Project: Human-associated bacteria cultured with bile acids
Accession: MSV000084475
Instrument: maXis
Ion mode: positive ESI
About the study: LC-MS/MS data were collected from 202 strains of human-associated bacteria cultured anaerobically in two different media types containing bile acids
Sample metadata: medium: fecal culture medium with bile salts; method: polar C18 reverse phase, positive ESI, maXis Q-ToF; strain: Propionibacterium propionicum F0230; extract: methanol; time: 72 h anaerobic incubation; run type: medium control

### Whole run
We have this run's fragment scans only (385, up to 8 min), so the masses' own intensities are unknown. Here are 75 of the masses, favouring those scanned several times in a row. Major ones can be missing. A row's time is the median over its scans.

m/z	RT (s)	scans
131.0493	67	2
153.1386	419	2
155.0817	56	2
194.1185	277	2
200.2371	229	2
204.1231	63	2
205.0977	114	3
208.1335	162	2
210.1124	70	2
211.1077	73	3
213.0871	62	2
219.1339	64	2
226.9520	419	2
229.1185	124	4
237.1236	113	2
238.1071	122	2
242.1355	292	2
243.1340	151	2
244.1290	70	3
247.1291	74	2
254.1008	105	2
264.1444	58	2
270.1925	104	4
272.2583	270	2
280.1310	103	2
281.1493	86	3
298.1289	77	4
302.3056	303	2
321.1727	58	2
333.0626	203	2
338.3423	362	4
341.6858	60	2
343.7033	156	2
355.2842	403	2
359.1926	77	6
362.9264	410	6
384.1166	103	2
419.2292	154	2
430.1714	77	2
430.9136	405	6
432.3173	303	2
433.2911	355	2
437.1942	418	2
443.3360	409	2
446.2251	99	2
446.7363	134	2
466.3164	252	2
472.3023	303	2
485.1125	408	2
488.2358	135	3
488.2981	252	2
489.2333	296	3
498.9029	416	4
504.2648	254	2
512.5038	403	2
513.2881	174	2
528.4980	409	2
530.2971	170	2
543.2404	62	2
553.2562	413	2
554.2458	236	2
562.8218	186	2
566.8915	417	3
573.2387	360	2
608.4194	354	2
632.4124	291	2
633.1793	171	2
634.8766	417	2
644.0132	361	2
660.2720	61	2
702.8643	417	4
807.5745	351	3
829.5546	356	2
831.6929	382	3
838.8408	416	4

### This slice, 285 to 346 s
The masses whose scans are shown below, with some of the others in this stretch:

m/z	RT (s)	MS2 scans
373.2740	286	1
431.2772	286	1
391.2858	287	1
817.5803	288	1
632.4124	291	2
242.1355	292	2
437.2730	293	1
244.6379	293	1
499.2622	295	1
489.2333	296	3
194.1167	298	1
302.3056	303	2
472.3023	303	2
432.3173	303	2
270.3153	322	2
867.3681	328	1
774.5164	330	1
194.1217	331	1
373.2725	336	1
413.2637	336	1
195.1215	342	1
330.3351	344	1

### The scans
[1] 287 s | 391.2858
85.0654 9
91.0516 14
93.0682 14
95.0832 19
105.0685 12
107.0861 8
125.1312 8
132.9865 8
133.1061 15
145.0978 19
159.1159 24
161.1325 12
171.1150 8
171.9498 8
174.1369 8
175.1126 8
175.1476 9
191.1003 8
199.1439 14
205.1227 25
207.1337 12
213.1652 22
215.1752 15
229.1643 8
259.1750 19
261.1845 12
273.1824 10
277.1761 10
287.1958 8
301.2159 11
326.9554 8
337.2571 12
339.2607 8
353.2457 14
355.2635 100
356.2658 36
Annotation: Ion C24H39O4+, likely [M+H]+ of C24H38O4; structure open.

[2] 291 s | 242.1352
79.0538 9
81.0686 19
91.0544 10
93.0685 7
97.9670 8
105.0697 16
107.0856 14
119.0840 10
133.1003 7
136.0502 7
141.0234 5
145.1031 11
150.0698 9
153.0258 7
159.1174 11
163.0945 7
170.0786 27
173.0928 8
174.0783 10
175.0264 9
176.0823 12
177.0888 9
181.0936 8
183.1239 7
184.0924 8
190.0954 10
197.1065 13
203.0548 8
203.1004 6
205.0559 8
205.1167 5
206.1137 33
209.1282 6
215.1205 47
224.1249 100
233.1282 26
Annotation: Mass differences fit H2O to 224.1249, 2 H2O to 206.1137. Formula: undetermined. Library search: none.

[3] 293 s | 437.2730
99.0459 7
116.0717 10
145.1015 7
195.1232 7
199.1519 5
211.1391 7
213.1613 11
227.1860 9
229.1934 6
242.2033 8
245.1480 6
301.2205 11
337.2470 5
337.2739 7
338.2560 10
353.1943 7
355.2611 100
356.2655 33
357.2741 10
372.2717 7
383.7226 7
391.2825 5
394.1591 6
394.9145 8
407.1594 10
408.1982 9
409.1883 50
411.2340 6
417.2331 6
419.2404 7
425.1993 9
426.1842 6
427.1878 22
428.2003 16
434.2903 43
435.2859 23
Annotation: Ion formula probably C25H41O4S+. This scan alone may not settle the call. Much of the strong signal is not assigned to this ion.

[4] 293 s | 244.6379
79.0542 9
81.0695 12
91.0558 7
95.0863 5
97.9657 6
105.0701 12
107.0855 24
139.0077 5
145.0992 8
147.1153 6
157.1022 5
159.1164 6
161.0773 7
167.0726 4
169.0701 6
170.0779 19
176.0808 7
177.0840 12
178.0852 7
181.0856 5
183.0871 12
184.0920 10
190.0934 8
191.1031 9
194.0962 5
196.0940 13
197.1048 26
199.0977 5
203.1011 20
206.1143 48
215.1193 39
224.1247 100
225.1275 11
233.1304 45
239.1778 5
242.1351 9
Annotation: Formula: undetermined. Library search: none.

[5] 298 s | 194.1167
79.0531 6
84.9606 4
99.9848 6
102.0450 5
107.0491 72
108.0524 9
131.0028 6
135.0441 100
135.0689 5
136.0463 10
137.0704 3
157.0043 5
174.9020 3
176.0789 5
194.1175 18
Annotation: The ion is C11H16NO2+. This scan alone may not settle the call. (p = 0.97).
Annotated peaks:
  194.1175: C11H16NO2+ precursor
  135.0441: C8H7O2+ (loss of C3H9N)
  107.0491: C7H7O+ (loss of C4H9NO)

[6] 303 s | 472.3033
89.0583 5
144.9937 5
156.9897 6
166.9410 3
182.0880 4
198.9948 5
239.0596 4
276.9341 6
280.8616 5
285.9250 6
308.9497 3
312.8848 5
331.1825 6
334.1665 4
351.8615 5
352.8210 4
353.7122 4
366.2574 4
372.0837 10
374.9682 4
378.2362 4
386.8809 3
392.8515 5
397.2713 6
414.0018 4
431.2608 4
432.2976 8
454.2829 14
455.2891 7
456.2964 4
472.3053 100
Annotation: Ion formula probably C26H43NNaO5+. This scan alone may not settle the call.

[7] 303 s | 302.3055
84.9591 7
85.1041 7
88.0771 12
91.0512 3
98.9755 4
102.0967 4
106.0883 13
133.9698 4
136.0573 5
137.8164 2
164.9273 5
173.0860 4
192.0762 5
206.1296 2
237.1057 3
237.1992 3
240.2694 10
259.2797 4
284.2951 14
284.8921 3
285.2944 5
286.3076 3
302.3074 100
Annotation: The ion is C18H40NO2+.

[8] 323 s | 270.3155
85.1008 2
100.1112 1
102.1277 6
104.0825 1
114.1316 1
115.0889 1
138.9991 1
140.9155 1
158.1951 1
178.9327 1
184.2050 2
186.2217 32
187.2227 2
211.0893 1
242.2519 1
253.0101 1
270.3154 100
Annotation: The ion is C18H40N+. This scan alone may not settle the call. (p = 0.97).
Annotated peaks:
  270.3154: C18H40N+ precursor
  186.2217: C12H28N+ (loss of C6H12)
  184.2050: C12H26N+ (loss of C6H14)
  102.1277: C6H16N+
  100.1112: C6H14N+
  85.1008: C6H13+

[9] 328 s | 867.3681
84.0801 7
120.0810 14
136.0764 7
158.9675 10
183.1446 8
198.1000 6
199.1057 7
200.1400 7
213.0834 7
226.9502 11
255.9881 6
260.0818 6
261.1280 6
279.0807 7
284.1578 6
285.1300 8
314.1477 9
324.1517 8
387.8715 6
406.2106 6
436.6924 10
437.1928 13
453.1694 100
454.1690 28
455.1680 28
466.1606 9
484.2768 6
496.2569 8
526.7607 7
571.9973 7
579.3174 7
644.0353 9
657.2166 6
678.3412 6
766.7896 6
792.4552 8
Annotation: By mass alone: 136.0764 C8H10NO+, 120.0810 C8H10N+, 84.0801 C5H10N+. Formula: undetermined. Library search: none.

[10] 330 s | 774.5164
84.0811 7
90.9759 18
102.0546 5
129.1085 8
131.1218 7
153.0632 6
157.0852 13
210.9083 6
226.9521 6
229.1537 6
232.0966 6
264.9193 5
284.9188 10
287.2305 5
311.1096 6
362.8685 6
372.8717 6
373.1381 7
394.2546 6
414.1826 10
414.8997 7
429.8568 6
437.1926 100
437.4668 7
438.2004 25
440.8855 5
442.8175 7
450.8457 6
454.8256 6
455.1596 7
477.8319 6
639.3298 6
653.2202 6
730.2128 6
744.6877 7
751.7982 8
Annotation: By mass alone: 102.0546 C4H8NO2+, 84.0811 C5H10N+. Formula: undetermined. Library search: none.

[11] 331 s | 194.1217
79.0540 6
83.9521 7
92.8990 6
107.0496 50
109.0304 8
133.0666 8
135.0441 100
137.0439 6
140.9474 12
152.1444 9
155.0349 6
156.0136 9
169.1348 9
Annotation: Formula: undetermined. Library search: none.

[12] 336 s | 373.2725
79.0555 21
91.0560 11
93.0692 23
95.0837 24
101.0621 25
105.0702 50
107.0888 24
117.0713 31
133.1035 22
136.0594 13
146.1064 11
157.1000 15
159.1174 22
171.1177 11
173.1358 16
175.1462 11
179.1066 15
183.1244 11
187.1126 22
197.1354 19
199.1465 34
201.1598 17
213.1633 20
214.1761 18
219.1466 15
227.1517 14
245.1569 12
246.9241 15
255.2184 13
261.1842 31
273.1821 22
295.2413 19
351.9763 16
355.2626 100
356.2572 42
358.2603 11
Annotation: The ion is C24H37O3+. Much of the strong signal is not assigned to this ion.

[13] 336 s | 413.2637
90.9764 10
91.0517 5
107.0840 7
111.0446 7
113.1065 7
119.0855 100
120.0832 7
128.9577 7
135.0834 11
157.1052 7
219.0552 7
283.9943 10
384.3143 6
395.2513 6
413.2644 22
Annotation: By mass alone: 119.0855 C9H11+, 113.1065 C6H13N2+, 111.0446 C6H7O2+. Formula: undetermined. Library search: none.

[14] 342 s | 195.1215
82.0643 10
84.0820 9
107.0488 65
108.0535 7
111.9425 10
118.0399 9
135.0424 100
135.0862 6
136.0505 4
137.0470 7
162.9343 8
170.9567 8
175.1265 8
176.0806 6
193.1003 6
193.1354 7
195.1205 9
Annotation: The ion is C11H16NO2+. What was isolated is the M+1 isotope of that ion.

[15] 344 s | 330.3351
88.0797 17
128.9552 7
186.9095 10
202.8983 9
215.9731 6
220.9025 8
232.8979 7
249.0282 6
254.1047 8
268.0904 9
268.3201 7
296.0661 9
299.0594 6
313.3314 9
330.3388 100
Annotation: Ion formula probably C20H44NO2+. This scan alone may not settle the call.

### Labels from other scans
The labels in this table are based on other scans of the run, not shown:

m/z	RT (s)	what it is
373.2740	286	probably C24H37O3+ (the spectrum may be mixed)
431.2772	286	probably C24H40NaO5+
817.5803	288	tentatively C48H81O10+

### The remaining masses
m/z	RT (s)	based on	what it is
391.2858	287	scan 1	probably C24H38O4 [M+H]+
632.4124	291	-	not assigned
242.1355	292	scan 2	not assigned
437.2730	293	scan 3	tentatively C25H41O4S+ (the spectrum may be mixed)
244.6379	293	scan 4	not assigned
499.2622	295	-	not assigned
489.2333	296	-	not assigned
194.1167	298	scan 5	probably C11H16NO2+
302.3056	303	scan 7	probably C18H40NO2+
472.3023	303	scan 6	tentatively C26H43NNaO5+
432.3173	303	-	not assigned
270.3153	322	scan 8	probably C18H40N+
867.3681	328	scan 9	not assigned
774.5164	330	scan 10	not assigned
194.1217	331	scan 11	not assigned
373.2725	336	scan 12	probably C24H37O3+ (the spectrum may be mixed)
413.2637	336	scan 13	not assigned
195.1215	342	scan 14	perhaps an isotope peak of C11H16NO2+
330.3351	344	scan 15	tentatively C20H44NO2+